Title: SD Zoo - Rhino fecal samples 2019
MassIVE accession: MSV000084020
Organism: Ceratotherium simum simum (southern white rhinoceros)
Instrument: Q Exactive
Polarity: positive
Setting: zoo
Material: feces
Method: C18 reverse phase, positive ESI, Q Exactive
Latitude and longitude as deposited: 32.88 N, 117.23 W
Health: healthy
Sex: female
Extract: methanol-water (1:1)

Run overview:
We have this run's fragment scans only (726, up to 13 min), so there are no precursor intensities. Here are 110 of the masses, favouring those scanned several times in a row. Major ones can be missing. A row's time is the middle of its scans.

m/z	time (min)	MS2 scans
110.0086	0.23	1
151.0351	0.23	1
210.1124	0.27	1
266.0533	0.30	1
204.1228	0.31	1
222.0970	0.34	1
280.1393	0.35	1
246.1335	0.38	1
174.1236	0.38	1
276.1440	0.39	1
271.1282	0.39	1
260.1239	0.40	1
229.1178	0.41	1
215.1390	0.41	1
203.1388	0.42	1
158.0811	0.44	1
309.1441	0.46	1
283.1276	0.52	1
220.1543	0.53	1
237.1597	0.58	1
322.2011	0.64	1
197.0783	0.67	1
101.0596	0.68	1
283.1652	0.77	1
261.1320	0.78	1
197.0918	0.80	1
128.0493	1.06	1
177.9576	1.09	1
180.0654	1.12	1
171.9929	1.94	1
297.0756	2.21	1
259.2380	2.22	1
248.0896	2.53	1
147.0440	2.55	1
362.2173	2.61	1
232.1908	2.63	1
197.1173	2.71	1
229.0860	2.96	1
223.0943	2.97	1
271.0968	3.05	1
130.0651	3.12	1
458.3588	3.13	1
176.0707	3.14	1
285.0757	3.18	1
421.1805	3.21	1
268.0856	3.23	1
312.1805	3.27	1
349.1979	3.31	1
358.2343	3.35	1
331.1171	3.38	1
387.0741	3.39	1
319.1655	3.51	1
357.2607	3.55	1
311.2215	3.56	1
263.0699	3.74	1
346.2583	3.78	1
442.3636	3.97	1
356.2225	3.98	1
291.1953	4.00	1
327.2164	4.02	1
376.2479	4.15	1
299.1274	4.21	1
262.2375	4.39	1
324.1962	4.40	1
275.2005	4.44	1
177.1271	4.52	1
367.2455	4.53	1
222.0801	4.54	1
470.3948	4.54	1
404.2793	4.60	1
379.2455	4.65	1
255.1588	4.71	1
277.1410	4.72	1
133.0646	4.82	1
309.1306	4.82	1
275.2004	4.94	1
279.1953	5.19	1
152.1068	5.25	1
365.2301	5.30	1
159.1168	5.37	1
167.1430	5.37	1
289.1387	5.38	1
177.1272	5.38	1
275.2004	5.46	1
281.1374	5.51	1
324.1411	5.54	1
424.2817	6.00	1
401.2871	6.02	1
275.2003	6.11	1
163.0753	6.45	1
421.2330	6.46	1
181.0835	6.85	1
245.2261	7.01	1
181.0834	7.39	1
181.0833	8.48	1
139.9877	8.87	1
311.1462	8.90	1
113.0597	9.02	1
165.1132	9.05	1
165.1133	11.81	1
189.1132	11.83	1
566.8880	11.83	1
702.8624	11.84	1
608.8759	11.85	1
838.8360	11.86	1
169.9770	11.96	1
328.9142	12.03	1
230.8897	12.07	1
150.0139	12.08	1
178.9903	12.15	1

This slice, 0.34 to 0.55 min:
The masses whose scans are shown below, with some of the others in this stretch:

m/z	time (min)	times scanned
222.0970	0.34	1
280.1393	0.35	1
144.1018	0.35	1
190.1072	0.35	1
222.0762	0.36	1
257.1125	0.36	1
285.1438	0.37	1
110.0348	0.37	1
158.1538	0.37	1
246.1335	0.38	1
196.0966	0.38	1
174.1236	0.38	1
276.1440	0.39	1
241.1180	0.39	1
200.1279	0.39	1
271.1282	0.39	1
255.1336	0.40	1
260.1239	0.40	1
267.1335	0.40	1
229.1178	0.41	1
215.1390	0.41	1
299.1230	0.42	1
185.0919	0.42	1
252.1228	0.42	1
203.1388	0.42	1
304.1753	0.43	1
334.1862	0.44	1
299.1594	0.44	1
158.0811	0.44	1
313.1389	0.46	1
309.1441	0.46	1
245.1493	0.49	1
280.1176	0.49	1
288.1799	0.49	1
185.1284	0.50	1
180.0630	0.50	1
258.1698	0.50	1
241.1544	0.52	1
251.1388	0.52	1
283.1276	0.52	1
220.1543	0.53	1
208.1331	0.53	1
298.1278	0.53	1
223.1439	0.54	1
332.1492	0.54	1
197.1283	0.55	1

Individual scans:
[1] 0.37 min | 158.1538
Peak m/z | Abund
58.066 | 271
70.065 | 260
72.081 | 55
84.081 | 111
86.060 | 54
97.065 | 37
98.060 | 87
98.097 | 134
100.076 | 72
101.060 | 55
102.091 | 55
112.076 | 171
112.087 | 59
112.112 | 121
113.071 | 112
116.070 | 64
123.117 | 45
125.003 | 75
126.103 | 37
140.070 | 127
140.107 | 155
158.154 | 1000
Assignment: Neutral losses: H2O + NH3 to 123.117, C2H6O to 112.112, C4H8 to 102.091. Assigned product ions: 112.112 C7H14N+, 98.097 C6H12N+, 70.065 C4H8N+, 58.066 C3H8N+. Tentatively 2,2,6,6-Tetramethyl-4-piperidinol, CC1(C)CC(O)CC(C)(C)N1 (C9H19NO, [M+H]+).
Ranked candidates for C9H19NO [M+H]+:
- 2,2,6,6-Tetramethyl-4-piperidinol, CC1(C)CC(O)CC(C)(C)N1 63%
- something else 37%

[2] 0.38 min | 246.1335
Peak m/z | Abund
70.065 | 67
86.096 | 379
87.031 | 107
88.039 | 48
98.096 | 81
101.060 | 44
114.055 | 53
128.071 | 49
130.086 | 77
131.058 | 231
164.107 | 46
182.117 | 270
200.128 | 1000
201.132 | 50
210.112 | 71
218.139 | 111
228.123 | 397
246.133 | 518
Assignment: Assigned ions: 228.123 C11H18NO4+, 218.139 C10H20NO4+, 200.128 C10H18NO3+, 182.117 C10H16NO2+, 98.096 C6H12N+, 86.096 C5H12N+. Ion formula C11H20NO5+; adduct and structure open. Class: Carboxylic acids and derivatives.

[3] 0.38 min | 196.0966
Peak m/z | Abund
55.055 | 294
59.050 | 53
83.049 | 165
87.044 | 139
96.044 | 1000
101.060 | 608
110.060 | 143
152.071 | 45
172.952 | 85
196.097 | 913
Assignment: Fragment formulas: 101.060 C5H9O2+, 96.044 C5H6NO+, 55.055 C4H7+. Ion formula C10H14NO3+; adduct and structure open.

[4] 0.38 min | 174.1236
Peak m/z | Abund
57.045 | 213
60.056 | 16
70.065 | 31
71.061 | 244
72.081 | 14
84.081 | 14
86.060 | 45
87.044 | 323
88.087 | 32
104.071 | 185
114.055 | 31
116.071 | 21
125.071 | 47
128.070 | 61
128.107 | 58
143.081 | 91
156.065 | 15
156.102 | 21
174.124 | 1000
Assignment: Peaks explained: 87.044 C4H7O2+, 71.061 C3H7N2+. C7H16N3O2+; most likely C7H15N3O2 as [M+H]+. No structure assigned. Class: Carboxylic acids and derivatives.
Ranked candidates for C7H15N3O2 [M+H]+:
- CN=C(NC)NCCCC(=O)O (in silico) 21%
- something else 79%

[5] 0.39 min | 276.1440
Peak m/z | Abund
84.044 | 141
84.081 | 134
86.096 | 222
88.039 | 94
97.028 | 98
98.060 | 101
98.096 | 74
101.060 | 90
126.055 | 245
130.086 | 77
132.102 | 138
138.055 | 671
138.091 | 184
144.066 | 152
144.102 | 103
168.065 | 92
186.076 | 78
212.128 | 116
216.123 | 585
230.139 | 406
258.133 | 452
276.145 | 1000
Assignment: Assigned product ions: 258.133 C12H20NO5+, 216.123 C10H18NO4+, 138.055 C7H8NO2+. Ion formula C12H22NO6+; adduct and structure open.
Ranked candidates for C12H23NO7 [M+H-H2O]+:
- CC(C)CC(NC(C=O)C(O)C(O)C(O)CO)C(=O)O 25%
- CC(C)CC(NCC(=O)C(O)C(O)C(O)CO)C(=O)O 6%
- something else 69%

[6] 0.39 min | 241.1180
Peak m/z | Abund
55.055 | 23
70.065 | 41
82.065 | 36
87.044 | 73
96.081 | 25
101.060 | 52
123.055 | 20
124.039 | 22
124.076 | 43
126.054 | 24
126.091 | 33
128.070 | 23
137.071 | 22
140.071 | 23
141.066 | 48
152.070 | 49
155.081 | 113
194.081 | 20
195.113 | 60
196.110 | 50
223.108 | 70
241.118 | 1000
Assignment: Ion formula C11H17N2O4+; adduct and structure open.

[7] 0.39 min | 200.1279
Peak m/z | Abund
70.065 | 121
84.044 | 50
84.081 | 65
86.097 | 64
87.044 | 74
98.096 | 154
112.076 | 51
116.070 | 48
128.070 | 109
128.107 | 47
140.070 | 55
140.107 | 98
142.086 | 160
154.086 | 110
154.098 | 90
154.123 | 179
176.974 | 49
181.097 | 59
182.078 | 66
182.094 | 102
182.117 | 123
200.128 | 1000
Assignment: Fragment formulas: 182.117 C10H16NO2+, 154.123 C9H16NO+, 142.086 C7H12NO2+, 98.096 C6H12N+. Ion formula C10H18NO3+; adduct and structure open.

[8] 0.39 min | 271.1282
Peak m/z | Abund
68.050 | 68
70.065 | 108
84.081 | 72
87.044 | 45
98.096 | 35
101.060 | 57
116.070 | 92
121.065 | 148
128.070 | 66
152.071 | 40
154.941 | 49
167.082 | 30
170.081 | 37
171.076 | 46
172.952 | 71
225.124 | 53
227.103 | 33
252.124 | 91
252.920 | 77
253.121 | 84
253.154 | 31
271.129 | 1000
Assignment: Neutral losses: CH2O2 to 225.124, C8H13NO5 to 68.050. Assigned ions: 128.070 C6H10NO2+, 121.065 C8H9O+, 116.070 C5H10NO2+, 84.081 C5H10N+, 70.065 C4H8N+, 68.050 C4H6N+. Tentative composition C12H19N2O5+.

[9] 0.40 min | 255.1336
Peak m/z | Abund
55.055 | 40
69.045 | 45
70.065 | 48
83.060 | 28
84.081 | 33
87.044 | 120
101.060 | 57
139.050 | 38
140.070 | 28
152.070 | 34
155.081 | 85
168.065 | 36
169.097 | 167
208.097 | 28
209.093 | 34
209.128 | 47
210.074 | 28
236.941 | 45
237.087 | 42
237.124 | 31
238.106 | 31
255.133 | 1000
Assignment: Neutral losses: NH3 to 238.106, H2O to 237.124, CH2O2 to 209.128. Ion formula C12H19N2O4+; adduct and structure open. A better scan would help confirm this.

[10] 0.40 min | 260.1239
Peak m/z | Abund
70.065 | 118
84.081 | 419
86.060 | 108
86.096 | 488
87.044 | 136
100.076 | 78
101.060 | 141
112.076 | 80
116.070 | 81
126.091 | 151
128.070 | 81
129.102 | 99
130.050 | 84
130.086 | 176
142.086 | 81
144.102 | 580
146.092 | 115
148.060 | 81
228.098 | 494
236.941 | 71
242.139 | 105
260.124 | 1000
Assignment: Neutral losses: CH4O to 228.098. Peaks explained: 228.098 C9H14N3O4+, 144.102 C7H14NO2+, 130.086 C6H12NO2+, 126.091 C7H12NO+, 86.096 C5H12N+, 84.081 C5H10N+. C10H18N3O5+; most likely C10H17N3O5 as [M+H]+. No structure assigned. Class: Carboxylic acids and derivatives.

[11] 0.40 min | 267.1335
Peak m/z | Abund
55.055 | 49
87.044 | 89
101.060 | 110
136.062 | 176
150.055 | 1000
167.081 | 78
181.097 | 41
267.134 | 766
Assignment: Ion formula C13H19N2O4+; adduct and structure open. This ion alone may not settle the call.

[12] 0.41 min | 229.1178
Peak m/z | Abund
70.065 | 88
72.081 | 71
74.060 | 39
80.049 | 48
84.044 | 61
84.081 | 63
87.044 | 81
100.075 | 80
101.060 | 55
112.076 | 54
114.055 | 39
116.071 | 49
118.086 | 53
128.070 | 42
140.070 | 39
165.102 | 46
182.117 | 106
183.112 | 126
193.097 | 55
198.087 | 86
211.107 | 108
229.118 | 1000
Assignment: Assigned product ions: 211.107 C10H15N2O3+, 183.112 C9H15N2O2+, 70.065 C4H8N+. Ion formula C10H17N2O4+; adduct and structure open.

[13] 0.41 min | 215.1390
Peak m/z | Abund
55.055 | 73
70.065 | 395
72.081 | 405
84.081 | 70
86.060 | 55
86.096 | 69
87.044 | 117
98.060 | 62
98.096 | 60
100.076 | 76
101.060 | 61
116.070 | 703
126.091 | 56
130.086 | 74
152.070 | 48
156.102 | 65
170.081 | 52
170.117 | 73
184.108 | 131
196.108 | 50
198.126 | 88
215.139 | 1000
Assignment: Fragment formulas: 116.070 C5H10NO2+, 72.081 C4H10N+, 70.065 C4H8N+. C10H19N2O3+; most likely C10H18N2O3 as [M+H]+. No structure assigned. Class: Carboxylic acids and derivatives.

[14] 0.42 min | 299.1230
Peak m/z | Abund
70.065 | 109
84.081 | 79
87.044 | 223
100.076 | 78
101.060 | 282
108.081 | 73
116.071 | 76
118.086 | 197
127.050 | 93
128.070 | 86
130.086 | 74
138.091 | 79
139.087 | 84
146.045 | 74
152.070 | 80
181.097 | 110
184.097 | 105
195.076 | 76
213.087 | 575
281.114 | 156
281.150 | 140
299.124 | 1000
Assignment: Tentative composition C13H19N2O6+. This ion alone may not settle the call.

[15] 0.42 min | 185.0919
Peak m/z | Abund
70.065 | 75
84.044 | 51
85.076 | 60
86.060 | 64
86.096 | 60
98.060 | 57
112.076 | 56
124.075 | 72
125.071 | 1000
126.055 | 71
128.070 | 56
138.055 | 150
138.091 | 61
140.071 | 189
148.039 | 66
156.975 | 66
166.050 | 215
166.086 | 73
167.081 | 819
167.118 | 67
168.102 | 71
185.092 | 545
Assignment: Peaks explained: 167.081 C8H11N2O2+, 140.071 C7H10NO2+, 138.055 C7H8NO2+, 125.071 C6H9N2O+, 124.075 C7H10NO+, 70.065 C4H8N+. Ion formula C8H13N2O3+; adduct and structure open.

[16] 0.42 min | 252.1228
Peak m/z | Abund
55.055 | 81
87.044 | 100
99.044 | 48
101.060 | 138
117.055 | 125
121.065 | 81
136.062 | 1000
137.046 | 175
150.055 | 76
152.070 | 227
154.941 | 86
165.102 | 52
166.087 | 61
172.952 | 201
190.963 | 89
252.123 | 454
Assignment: Tentative composition C13H18NO4+. A better scan would help confirm this.

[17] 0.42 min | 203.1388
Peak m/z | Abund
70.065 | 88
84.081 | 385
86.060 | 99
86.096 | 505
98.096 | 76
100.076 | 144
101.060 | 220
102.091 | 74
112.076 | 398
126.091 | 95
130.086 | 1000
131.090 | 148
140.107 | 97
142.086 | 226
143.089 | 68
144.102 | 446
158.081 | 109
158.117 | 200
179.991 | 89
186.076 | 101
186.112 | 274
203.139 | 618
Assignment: Assigned product ions: 130.086 C6H12NO2+, 86.096 C5H12N+. Ion formula C9H19N2O3+; adduct and structure open.

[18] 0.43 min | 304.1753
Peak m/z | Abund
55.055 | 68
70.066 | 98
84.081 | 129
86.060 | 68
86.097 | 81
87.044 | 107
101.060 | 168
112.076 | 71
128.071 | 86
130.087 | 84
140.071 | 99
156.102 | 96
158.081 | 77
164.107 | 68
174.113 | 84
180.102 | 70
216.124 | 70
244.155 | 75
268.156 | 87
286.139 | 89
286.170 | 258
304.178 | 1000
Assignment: Neutral losses: C2H4O2 to 244.155. Low-mass fragments fit 156.102 C8H14NO2+, 140.071 C7H10NO2+, 101.060 C5H9O2+, 87.044 C4H7O2+, 84.081 C5H10N+. Commonly read as 84.081 (lysine or pipecolate immonium), though other structures fit. No formula scored well. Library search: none.

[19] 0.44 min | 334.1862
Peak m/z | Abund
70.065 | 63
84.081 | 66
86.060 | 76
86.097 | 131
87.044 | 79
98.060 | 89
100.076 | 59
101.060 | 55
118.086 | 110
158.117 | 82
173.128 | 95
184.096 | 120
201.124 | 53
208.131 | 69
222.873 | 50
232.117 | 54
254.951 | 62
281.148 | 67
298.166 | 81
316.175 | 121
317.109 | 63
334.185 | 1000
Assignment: Neutral losses: H2O to 316.175, 2 H2O to 298.166. Tentative composition C15H28NO7+. A better scan would help confirm this.

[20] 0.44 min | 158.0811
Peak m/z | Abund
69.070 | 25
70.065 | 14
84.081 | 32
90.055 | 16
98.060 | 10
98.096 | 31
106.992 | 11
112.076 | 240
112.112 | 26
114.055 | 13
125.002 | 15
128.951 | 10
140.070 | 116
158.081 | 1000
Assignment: Fragments: 140.070 C7H10NO2+, 112.076 C6H10NO+, 90.055 C3H8NO2+, 84.081 C5H10N+, 70.065 C4H8N+, 69.070 C5H9+. Ion formula C7H12NO3+; adduct and structure open.

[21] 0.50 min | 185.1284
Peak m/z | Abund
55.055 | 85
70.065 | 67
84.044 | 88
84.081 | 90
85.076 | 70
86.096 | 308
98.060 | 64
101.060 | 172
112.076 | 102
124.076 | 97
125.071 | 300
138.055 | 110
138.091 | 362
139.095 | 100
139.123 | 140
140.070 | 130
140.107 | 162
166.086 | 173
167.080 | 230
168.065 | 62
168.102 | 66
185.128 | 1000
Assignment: Peaks explained: 138.091 C8H12NO+, 125.071 C6H9N2O+, 101.060 C5H9O2+, 86.096 C5H12N+. Ion formula C9H17N2O2+; adduct and structure open.

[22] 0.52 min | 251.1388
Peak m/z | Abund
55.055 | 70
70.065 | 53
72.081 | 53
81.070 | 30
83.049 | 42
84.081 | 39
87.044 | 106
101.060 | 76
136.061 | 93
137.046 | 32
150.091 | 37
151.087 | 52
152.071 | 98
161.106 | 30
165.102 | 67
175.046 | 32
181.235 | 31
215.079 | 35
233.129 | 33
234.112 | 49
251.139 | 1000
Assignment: Assigned ions: 152.071 C8H10NO2+, 101.060 C5H9O2+, 87.044 C4H7O2+. Ion formula C13H19N2O3+; adduct and structure open.
Ranked candidates:
- Cc1ncc(CO)c(CNC(C(=O)O)C(C)C)c1O as [M+H-H2O]+ 16%
- Bohemamine D, CC(C)=CC(=O)NC1=CC(=O)C2(O)CCC(C)N12 as [M+H]+ 13%
- 3-methyl-2-(3-pyridin-3-ylpropanoylamino)butanoic acid, CC(C)C(NC(=O)CCc1cccnc1)C(=O)O as [M+H]+ 4%
- something else 67%

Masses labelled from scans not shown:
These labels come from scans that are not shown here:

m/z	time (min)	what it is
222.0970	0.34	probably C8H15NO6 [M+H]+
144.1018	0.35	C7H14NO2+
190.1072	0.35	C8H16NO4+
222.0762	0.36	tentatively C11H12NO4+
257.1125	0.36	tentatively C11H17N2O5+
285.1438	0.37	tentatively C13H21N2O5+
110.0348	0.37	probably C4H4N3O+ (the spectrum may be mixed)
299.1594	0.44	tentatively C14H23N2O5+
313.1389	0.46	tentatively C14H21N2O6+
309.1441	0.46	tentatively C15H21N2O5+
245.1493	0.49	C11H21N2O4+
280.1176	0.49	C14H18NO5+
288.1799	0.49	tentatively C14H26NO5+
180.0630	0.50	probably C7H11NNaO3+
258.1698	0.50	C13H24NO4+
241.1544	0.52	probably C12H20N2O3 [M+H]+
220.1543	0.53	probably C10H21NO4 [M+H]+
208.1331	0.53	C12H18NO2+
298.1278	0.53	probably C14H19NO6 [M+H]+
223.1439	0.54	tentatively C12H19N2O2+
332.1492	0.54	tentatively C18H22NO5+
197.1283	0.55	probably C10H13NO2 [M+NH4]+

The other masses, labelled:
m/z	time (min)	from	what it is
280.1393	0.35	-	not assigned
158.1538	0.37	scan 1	tentatively 2,2,6,6-Tetramethyl-4-piperidinol, C9H19NO [M+H]+, usually a lab contaminant
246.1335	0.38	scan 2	C11H20NO5+
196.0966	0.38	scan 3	C10H14NO3+
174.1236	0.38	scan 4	probably C7H15N3O2 [M+H]+
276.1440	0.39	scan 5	C12H22NO6+
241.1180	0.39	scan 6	C11H17N2O4+
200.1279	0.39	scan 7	C10H18NO3+
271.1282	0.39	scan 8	tentatively C12H19N2O5+
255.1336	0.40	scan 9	probably C12H19N2O4+
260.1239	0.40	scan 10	probably C10H17N3O5 [M+H]+
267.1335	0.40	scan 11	probably C13H19N2O4+
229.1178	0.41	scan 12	C10H17N2O4+
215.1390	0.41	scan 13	probably C10H18N2O3 [M+H]+
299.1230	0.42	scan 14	tentatively C13H19N2O6+
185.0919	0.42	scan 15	C8H13N2O3+
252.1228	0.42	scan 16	tentatively C13H18NO4+
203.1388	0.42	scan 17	C9H19N2O3+
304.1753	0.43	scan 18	not assigned
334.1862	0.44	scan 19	tentatively C15H28NO7+
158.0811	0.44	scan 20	C7H12NO3+
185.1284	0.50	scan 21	C9H17N2O2+
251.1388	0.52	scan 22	C13H19N2O3+
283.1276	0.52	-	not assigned